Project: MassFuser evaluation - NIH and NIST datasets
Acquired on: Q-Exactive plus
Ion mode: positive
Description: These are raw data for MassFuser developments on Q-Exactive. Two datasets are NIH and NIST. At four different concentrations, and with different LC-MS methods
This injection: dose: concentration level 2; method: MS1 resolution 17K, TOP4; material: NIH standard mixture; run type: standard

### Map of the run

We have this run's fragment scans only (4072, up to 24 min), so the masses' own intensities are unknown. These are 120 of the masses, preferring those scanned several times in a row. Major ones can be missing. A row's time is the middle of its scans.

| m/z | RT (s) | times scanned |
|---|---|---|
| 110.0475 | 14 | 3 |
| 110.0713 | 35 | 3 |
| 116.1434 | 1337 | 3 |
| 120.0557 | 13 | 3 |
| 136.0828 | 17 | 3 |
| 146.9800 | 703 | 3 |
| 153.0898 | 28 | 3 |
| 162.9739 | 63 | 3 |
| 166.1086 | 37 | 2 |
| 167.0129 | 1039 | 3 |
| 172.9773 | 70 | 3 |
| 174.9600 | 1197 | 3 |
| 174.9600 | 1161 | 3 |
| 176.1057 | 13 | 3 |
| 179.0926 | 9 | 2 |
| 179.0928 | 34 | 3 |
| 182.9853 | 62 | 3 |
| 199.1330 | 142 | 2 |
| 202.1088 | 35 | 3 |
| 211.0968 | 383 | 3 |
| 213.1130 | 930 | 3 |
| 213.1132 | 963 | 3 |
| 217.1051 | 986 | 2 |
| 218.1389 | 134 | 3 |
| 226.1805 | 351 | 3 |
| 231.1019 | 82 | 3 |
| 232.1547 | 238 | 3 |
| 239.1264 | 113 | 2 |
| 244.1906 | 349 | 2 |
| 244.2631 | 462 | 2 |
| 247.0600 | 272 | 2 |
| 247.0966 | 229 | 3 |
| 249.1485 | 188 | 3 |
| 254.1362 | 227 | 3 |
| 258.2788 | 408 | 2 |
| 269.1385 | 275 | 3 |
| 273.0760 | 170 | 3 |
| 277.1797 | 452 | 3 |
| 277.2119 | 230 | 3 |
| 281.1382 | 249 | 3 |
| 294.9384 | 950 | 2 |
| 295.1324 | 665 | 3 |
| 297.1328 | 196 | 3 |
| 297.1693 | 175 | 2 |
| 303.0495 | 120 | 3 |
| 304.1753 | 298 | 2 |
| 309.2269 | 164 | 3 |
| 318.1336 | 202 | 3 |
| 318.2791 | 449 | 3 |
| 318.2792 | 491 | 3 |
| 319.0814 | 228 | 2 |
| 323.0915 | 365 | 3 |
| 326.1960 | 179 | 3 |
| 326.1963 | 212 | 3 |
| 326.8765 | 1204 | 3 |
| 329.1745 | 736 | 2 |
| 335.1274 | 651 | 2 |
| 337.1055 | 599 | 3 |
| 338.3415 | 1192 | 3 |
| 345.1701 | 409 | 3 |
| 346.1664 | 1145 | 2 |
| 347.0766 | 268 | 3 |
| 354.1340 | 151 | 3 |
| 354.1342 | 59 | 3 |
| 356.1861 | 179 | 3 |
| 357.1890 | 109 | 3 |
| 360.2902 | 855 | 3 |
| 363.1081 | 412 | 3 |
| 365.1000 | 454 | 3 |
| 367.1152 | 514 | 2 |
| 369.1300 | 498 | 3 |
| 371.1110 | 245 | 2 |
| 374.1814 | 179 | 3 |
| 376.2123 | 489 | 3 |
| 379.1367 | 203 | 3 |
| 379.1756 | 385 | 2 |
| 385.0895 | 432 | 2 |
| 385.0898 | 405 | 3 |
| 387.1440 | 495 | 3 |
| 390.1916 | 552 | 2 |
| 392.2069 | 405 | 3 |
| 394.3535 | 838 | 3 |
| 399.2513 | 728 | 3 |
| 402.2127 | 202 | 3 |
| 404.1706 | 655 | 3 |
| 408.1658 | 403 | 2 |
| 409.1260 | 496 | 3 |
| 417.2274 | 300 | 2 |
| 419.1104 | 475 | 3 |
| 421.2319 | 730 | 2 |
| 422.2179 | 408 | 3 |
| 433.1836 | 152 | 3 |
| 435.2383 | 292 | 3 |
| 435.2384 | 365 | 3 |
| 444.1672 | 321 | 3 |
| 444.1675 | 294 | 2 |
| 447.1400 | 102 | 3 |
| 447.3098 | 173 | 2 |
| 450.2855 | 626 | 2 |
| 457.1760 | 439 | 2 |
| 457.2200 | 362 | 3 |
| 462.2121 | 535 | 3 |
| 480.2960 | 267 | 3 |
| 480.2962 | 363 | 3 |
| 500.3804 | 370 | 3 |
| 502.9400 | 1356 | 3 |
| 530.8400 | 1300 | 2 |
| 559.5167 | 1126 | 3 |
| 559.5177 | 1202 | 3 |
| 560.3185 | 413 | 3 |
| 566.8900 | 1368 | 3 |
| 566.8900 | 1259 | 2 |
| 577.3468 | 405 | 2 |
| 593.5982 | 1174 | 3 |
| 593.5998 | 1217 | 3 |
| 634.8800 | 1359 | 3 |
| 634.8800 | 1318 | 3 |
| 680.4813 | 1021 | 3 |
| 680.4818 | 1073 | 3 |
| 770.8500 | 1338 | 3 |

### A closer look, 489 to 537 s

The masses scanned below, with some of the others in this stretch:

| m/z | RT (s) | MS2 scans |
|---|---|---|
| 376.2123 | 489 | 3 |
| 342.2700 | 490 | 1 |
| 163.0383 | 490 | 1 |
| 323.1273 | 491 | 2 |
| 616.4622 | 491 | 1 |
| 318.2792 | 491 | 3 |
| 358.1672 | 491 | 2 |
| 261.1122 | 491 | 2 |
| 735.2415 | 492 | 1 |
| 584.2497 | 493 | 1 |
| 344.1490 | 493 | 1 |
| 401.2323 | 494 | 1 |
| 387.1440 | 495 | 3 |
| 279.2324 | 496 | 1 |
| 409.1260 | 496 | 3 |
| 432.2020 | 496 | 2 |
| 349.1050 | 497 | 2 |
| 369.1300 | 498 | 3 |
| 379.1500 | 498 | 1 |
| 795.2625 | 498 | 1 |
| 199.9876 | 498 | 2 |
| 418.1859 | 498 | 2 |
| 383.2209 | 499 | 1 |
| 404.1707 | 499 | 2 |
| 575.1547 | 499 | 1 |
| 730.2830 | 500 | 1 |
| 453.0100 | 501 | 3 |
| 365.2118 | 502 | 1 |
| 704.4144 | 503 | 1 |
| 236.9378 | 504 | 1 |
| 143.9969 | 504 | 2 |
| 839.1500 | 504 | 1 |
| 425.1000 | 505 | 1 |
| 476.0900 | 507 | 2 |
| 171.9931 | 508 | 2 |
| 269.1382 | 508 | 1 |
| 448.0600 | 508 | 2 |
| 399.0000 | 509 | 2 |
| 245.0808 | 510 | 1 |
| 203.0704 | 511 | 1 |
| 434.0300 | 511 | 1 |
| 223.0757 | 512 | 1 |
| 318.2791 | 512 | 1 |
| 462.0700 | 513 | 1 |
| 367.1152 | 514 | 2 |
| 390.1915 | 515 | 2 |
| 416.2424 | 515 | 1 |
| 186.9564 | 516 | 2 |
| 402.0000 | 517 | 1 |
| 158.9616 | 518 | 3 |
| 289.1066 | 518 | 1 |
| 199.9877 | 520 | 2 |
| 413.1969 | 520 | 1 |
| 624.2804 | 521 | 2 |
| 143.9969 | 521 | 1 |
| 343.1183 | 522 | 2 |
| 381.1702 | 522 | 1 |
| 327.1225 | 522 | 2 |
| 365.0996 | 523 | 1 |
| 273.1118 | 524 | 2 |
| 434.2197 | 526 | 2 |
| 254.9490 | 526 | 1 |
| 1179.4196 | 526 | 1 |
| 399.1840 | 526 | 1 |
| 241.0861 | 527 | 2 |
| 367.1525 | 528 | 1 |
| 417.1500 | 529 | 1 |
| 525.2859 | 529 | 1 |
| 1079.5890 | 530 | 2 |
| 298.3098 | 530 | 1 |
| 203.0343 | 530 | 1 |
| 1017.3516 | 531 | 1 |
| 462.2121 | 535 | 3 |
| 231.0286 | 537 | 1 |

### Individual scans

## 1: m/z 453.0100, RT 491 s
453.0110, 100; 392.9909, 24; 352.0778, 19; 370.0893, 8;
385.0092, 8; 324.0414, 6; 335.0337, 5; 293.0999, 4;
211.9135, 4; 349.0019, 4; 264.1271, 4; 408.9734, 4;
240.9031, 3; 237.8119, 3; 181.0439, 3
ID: [M+Na]+ of C18H16Cl2O8; best candidate, uncertain: methyl dichloroasterrate, COC(=O)c1cc(O)cc(OC)c1Oc1c(Cl)c(C)c(Cl)c(O)c1C(=O)OC.
Peak assignments: m/z 324.0414 C15H13ClO6+• | m/z 335.0337 C16H12ClO6+ | m/z 392.9909 C16H12Cl2NaO6+ | m/z 453.0110 C18H16Cl2NaO8+ (precursor)

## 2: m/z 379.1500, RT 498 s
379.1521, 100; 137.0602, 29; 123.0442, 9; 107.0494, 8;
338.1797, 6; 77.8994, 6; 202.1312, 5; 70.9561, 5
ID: Tentative composition C21H24NaO5+. A better scan would help confirm this.
Ranked candidates for C21H24O5 [M+Na]+: Gingerenone A, COc1cc(CCC=CC(=O)CCc2ccc(O)c(OC)c2)ccc1O (0.28) | COc1ccc(CC2CCC(=O)C2Cc2ccc(O)c(O)c2)cc1OC (0.03) | something else (0.69)
Peak assignments: m/z 107.0494 C7H7O+ | m/z 123.0442 C7H7O2+ | m/z 137.0602 C8H9O2+ | m/z 379.1521 C21H24NaO5+ (precursor)

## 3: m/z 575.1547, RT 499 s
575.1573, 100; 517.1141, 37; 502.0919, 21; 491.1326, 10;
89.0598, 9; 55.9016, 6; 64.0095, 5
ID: C31H27O11+; most likely C31H26O11 as [M+H]+. No structure assigned. A better scan would help confirm this.
Ranked candidates for C31H26O11 [M+H]+: Aurasperone F, COc1cc(OC)c2c(O)c3c(=O)cc(C)oc3c(-c3c(O)cc4cc5c(c(O)c4c3OC)C(=O)CC(C)(O)O5)c2c1 (0.14) | COc1cc(OC)c2c(O)c3c(c(-c4c(O)cc5cc(O)c6c(=O)cc(C)oc6c5c4OC)c2c1)OC(C)(O)CC3=O (0.07) | Nigerasperone C, COc1cc(OC)c2c(O)c3c(c(-c4c(OC)c5c(O)c6c(O)cc(C)oc6cc5cc4=O)c2c1)OC(C)(O)CC3=O (0.05) | something else (0.74)
Peak assignments: m/z 89.0598 C4H9O2+ | m/z 491.1326 C27H23O9+ | m/z 502.0919 C27H18O10+• | m/z 517.1141 C28H21O10+ | m/z 575.1573 C31H27O11+ (precursor)

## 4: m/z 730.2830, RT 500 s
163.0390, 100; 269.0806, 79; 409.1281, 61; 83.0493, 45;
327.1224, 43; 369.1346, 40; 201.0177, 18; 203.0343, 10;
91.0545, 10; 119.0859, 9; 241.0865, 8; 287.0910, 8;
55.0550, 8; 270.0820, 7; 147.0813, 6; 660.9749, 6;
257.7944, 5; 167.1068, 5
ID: Tentative composition C40H44NO12+. This ion alone may not settle the call.
Peak assignments: m/z 55.0550 C4H7+ | m/z 83.0493 C5H7O+ | m/z 91.0545 C7H7+ | m/z 119.0859 C9H11+ | m/z 147.0813 C10H11O+ | m/z 163.0390 C9H7O3+ | m/z 167.1068 C10H15O2+ | m/z 203.0343 C11H7O4+ | m/z 241.0865 C15H13O3+ | m/z 269.0806 C16H13O4+ | m/z 287.0910 C16H15O5+ | m/z 327.1224 C19H19O5+ | m/z 369.1346 C21H21O6+ | m/z 409.1281 C23H21O7+

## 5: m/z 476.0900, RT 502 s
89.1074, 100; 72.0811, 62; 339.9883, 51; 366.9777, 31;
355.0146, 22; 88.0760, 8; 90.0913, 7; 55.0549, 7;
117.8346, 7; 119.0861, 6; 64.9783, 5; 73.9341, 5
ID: Tentative composition C20H24Cl2NO8+. A better scan would help confirm this.
Peak assignments: m/z 55.0549 C4H7+ | m/z 64.9783 CH2ClO+ | m/z 119.0861 C9H11+ | m/z 339.9883 C15H10Cl2O5+• | m/z 355.0146 C16H13Cl2O5+

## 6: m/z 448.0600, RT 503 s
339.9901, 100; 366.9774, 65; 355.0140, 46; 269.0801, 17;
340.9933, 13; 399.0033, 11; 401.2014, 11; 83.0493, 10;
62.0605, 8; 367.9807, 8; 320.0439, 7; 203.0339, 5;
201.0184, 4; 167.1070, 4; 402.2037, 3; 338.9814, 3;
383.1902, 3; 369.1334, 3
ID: Small ions: 83.0493 C5H7O+, 62.0605 C2H8NO+. No confident formula. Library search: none.

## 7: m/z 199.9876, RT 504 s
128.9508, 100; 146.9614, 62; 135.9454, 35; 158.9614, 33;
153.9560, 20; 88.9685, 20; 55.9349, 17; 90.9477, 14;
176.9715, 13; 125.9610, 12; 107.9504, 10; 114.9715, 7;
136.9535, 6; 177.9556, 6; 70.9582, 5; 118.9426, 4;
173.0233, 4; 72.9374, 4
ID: Reads as inorganic or metal-containing ion.

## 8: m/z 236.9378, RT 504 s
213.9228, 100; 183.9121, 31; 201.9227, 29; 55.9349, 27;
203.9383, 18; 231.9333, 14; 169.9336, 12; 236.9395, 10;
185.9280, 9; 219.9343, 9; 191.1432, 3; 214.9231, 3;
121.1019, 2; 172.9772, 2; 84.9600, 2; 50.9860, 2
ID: Reads as inorganic or metal-containing ion.

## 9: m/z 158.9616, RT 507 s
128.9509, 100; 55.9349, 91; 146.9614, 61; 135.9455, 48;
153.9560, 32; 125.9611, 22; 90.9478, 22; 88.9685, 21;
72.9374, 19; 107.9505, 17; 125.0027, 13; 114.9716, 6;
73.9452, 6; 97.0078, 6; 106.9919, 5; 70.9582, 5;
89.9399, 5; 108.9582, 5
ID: Reads as salt cluster ion.

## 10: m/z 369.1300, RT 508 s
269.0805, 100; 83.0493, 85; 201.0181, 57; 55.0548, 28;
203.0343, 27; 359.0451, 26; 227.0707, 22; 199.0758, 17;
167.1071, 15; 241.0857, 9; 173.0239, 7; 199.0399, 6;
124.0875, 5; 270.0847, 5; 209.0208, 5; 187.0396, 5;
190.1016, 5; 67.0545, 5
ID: Tentative composition C19H22NaO6+. A better scan would help confirm this.
Peak assignments: m/z 55.0548 C4H7+ | m/z 67.0545 C5H7+ | m/z 83.0493 C5H7O+ | m/z 167.1071 C10H15O2+ | m/z 187.0396 C11H7O3+ | m/z 199.0399 C12H7O3+ | m/z 199.0758 C13H11O2+ | m/z 203.0343 C11H7O4+ | m/z 209.0208 C11H6NaO3+ | m/z 227.0707 C14H11O3+ | m/z 241.0857 C15H13O3+ | m/z 269.0805 C16H13O4+

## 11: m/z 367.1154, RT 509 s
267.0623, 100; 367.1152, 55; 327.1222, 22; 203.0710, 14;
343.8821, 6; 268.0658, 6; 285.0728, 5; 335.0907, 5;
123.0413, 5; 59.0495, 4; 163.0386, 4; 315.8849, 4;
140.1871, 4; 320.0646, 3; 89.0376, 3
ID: C19H20NaO6+; most likely C19H20O6 as [M+Na]+. No structure assigned.
Ranked candidates for C19H20O6 [M+Na]+: Lasepitin, CC=C(C)C(=O)OC1c2c(ccc3ccc(=O)oc23)OC(C)(C)C1O (0.23) | Isolaserpitin, CC=C(C)C(=O)OC1C(O)c2c(ccc3ccc(=O)oc23)OC1(C)C (0.05) | something else (0.72)
Peak assignments: m/z 59.0495 C3H7O+ | m/z 123.0413 C5H8NaO2+ | m/z 203.0710 C12H11O3+ | m/z 267.0623 C14H12NaO4+ | m/z 285.0728 C14H14NaO5+ | m/z 335.0907 C18H16NaO5+ | m/z 367.1152 C19H20NaO6+ (precursor)

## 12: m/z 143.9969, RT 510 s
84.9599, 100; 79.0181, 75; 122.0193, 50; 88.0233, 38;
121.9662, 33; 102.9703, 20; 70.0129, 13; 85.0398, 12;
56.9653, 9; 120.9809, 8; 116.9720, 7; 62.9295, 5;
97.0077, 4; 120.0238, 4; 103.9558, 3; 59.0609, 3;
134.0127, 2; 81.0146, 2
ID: Small ions: 79.0181 C5H3O+. No confident formula. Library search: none.

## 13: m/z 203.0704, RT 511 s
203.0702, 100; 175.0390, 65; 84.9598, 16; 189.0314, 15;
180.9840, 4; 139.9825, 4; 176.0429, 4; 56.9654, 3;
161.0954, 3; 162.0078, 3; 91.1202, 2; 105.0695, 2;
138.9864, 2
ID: Tentative composition C12H11O3+. May be an in-source fragment.
Peak assignments: m/z 175.0390 C10H7O3+ | m/z 203.0702 C12H11O3+ (precursor)

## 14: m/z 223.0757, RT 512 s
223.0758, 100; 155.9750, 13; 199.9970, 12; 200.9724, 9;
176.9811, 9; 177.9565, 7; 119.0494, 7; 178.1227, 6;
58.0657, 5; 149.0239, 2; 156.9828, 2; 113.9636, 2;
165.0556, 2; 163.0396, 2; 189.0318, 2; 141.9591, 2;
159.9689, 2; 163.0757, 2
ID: Reads as metal adduct ion.

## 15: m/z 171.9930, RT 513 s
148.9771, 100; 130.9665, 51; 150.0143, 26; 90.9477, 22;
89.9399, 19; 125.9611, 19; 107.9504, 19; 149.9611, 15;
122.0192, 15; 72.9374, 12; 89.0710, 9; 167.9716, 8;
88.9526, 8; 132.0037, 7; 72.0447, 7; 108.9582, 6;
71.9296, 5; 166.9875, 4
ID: Reads as inorganic or metal-containing ion.

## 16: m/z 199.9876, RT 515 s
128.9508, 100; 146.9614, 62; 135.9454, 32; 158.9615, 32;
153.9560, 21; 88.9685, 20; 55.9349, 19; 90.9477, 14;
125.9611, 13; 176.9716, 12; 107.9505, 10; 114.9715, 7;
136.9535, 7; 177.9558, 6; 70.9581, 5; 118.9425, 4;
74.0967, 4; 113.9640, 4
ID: Reads as inorganic or metal-containing ion.

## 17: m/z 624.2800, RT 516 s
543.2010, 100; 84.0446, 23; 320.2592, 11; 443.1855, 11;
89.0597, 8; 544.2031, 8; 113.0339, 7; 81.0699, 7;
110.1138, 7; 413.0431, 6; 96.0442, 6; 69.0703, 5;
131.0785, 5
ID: Tentative composition C34H42NO10+. A better scan would help confirm this.
Peak assignments: m/z 69.0703 C5H9+ | m/z 81.0699 C6H9+ | m/z 320.2592 C20H34NO2+ | m/z 443.1855 C28H27O5+ | m/z 543.2010 C32H31O8+

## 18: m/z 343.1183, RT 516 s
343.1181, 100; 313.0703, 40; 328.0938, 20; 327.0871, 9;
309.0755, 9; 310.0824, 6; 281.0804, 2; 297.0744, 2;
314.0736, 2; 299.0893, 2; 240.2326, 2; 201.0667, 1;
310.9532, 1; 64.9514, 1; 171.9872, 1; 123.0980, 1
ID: C19H19O6+; most likely C19H18O6 as [M+H]+. No structure assigned. Class: Flavonoids.
Ranked candidates for C19H18O6 [M+H]+: zapotin, COc1cccc(OC)c1-c1cc(=O)c2c(OC)c(OC)ccc2o1 (0.11) | something else (0.89)
Peak assignments: m/z 281.0804 C17H13O4+ | m/z 297.0744 C17H13O5+ | m/z 309.0755 C18H13O5+ | m/z 310.0824 C18H14O5+• | m/z 313.0703 C17H13O6+ | m/z 327.0871 C18H15O6+ | m/z 328.0938 C18H16O6+• | m/z 343.1181 C19H19O6+ (precursor)

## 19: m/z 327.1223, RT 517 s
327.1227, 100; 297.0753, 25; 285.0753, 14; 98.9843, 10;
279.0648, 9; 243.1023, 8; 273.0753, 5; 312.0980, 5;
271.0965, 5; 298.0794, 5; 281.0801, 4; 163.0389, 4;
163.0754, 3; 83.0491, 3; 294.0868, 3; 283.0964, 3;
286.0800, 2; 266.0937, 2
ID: C19H19O5+; most likely C19H18O5 as [M+H]+. No structure assigned.
Peak assignments: m/z 83.0491 C5H7O+ | m/z 163.0389 C9H7O3+ | m/z 163.0754 C10H11O2+ | m/z 243.1023 C15H15O3+ | m/z 271.0965 C16H15O4+ | m/z 273.0753 C15H13O5+ | m/z 279.0648 C17H11O4+ | m/z 281.0801 C17H13O4+ | m/z 283.0964 C17H15O4+ | m/z 285.0753 C16H13O5+ | m/z 297.0753 C17H13O5+ | m/z 312.0980 C18H16O5+• | m/z 327.1227 C19H19O5+ (precursor)

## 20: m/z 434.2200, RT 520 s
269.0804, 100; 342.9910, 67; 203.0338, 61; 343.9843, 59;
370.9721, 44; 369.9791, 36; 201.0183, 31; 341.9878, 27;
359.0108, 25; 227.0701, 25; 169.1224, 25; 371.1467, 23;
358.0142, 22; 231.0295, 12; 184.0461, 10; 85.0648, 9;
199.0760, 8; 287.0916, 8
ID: Tentative composition C23H32NO7+. A better scan would help confirm this. Some main peaks are unassigned, so the spectrum may be mixed.

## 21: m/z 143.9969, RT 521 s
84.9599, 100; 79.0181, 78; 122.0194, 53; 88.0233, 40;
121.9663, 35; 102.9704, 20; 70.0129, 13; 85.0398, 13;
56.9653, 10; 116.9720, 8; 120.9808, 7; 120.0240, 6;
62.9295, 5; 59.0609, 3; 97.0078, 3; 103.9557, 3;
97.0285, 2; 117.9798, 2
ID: Small ions: 79.0181 C5H3O+. No confident formula. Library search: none.

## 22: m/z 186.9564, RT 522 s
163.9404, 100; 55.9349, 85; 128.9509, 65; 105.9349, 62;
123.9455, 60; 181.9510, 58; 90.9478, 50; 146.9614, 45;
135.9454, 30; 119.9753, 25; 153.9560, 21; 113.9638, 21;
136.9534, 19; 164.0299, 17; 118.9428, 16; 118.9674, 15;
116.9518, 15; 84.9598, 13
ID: Reads as inorganic or metal-containing ion.

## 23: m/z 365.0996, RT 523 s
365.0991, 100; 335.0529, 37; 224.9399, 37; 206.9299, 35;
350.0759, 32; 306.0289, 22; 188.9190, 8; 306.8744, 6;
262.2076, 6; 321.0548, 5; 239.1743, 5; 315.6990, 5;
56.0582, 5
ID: Comes out with scan 18, and together they fit one molecule, C19H18O6, as [M+H]+ there and [M+Na]+ here. The ion is then C19H18NaO6+.

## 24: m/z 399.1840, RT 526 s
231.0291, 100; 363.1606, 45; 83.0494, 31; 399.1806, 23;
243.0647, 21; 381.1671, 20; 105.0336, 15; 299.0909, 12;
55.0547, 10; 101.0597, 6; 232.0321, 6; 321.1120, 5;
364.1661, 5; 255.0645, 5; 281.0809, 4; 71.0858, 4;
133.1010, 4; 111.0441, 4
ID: Small ions: 83.0494 C5H7O+, 55.0547 C4H7+. No confident formula. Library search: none.

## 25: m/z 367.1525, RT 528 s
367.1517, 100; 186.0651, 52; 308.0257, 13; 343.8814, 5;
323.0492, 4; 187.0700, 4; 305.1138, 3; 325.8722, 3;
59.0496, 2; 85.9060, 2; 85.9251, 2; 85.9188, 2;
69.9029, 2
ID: Formula candidates: C15H28O8P+ 0.10. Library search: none.

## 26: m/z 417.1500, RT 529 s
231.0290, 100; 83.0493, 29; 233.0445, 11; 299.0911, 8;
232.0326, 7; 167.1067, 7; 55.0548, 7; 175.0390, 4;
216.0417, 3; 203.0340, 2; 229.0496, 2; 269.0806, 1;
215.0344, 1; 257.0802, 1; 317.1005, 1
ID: Small ions: 83.0493 C5H7O+, 55.0548 C4H7+. No confident formula. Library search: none.

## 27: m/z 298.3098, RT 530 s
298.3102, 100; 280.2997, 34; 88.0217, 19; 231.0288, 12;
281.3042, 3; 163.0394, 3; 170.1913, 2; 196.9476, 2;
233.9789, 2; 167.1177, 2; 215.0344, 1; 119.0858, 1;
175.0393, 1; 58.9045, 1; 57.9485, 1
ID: Tentative composition C19H40NO+. A better scan would help confirm this.
Peak assignments: m/z 170.1913 C11H24N+ | m/z 280.2997 C19H38N+ | m/z 298.3102 C19H40NO+ (precursor)

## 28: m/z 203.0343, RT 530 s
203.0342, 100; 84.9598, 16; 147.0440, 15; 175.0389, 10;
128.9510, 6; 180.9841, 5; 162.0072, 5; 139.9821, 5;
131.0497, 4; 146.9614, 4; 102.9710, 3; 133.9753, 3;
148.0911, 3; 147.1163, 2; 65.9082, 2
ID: Ion formula C11H7O4+; adduct and structure open.

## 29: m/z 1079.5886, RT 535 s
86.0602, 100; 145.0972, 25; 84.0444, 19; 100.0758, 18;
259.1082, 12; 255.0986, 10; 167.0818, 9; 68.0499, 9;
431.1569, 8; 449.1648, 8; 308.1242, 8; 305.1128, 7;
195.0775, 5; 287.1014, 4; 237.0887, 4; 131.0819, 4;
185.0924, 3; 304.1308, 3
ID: [M+H]+ of Pneumocandin A0 (C51H82N8O17); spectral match. CCC(C)CC(C)CCCCCCCCC(O)=NC1CC(O)C(O)N=C(O)C2C(O)C(C)CN2C(=O)C(C(O)CC(=N)O)N=C(O)C(C(O)C(O)c2ccc(O)cc2)N=C(O)C2CC(O)CN2C(=O)C(C(C)O)N=C1O The spectrum does not place double bonds or branches. Compound class: Carboxylic acids and derivatives.
Peak assignments: m/z 84.0444 C4H6NO+ | m/z 86.0602 C4H8NO+ | m/z 100.0758 C5H10NO+ | m/z 131.0819 C5H11N2O2+ | m/z 145.0972 C6H13N2O2+ | m/z 167.0818 C8H11N2O2+ | m/z 185.0924 C8H13N2O3+ | m/z 195.0775 C9H11N2O3+ | m/z 237.0887 C12H9N6+ | m/z 259.1082 C14H15N2O3+ | m/z 305.1128 C15H17N2O5+

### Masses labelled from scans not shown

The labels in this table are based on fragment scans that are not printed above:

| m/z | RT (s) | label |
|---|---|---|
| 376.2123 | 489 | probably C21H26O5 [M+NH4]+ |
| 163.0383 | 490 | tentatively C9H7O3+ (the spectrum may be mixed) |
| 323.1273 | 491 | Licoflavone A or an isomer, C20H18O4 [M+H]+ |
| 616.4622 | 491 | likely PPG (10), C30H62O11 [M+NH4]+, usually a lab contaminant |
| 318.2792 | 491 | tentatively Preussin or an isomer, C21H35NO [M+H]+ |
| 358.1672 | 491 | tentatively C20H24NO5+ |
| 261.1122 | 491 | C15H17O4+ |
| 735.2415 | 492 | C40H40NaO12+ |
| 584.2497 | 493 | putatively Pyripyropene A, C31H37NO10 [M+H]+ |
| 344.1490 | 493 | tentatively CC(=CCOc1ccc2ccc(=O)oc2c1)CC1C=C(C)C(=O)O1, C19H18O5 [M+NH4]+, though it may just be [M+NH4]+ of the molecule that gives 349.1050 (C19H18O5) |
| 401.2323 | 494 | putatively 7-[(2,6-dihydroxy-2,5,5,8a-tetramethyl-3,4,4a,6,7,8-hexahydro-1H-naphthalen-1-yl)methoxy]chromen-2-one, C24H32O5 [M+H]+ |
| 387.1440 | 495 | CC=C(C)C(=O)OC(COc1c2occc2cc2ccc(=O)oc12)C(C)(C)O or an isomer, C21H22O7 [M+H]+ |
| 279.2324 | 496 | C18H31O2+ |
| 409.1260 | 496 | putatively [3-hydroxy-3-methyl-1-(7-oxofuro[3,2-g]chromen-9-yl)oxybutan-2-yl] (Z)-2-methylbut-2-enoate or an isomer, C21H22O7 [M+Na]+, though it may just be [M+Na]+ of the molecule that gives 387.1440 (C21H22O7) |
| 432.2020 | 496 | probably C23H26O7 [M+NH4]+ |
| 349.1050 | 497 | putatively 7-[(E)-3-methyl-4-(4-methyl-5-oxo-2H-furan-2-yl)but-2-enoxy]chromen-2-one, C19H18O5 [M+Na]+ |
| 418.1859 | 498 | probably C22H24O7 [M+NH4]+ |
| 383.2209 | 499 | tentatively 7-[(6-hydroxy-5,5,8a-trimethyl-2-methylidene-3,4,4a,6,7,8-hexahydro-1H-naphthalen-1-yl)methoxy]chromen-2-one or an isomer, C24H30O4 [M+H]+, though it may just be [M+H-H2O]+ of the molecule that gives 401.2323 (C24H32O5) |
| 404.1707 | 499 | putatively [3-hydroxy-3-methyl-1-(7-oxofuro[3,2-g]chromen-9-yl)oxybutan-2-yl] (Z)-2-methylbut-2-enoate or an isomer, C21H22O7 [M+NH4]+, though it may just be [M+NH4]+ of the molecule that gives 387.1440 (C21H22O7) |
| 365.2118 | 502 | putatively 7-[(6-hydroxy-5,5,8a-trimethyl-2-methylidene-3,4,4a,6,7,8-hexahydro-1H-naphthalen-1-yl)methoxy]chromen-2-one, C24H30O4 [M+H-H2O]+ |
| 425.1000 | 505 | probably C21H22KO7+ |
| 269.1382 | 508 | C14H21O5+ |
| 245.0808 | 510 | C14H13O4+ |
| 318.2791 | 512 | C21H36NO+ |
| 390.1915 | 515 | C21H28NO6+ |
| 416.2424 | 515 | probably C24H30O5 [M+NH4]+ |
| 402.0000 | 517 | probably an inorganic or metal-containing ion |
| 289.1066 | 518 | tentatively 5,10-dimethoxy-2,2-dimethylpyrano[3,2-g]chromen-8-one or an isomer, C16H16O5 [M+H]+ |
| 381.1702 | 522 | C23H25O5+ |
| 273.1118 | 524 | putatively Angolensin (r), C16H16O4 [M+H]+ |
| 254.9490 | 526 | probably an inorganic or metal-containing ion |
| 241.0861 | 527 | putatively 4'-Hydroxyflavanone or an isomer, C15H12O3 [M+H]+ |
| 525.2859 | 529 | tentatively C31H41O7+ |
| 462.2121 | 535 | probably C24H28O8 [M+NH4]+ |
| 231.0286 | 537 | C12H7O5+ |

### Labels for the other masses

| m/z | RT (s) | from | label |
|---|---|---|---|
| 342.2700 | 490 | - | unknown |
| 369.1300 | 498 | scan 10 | tentatively C19H22NaO6+ |
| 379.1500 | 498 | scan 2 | tentatively C21H24NaO5+ |
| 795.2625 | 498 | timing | probably [2M+Na]+ of the molecule that gives 387.1440 (C21H22O7) |
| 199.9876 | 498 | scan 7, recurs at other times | probably an inorganic or metal-containing ion (perhaps background, or a peak's tail) |
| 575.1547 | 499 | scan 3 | probably C31H26O11 [M+H]+ |
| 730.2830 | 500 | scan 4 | tentatively C40H44NO12+ |
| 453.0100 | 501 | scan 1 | tentatively methyl dichloroasterrate, C18H16Cl2O8 [M+Na]+ |
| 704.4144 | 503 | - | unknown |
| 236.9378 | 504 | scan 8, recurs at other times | probably an inorganic or metal-containing ion (perhaps background, or a peak's tail) |
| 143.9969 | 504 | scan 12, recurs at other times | unknown (perhaps background, or a peak's tail) |
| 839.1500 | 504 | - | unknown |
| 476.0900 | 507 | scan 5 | tentatively C20H24Cl2NO8+ |
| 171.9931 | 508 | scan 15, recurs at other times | probably an inorganic or metal-containing ion (perhaps background, or a peak's tail) |
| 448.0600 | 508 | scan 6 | unknown |
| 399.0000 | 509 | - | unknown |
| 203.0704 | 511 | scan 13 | tentatively C12H11O3+ |
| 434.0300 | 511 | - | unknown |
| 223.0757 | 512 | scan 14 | probably a metal adduct ion |
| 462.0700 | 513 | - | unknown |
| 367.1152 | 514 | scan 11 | probably C19H20O6 [M+Na]+ |
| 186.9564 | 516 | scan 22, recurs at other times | probably an inorganic or metal-containing ion (perhaps background, or a peak's tail) |
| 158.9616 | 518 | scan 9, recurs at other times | probably a salt cluster ion (perhaps background, or a peak's tail) |
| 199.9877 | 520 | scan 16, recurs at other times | probably an inorganic or metal-containing ion (perhaps background, or a peak's tail) |
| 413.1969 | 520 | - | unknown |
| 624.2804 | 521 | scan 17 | tentatively C34H42NO10+ |
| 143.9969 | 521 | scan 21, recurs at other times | unknown (perhaps background, or a peak's tail) |
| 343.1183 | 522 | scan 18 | probably C19H18O6 [M+H]+ |
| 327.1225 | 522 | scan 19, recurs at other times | probably C19H18O5 [M+H]+ (perhaps background, or a peak's tail) |
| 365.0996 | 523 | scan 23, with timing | probably [M+Na]+ of the molecule that gives 343.1183 (C19H18O6) |
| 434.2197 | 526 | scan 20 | tentatively C23H32NO7+ (the spectrum may be mixed) |
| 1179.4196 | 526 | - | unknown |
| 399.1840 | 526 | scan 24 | unknown |
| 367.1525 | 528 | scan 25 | unknown |
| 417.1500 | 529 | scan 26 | unknown |
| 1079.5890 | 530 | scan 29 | putatively Pneumocandin A0 or an isomer, C51H82N8O17 [M+H]+ |
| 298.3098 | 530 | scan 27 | tentatively C19H40NO+ |
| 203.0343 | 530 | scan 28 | probably C11H7O4+ |
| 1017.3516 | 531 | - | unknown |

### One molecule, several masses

- At 495 s, 2 masses probably come from one molecule, CC=C(C)C(=O)OC(COc1c2occc2cc2ccc(=O)oc12)C(C)(C)O or an isomer (C21H22O7): 387.1440 [M+H]+ and 795.2625 [2M+Na]+.
- At 522 s, 2 masses probably come from one molecule, C19H18O6: 343.1183 [M+H]+ and 365.0996 [M+Na]+.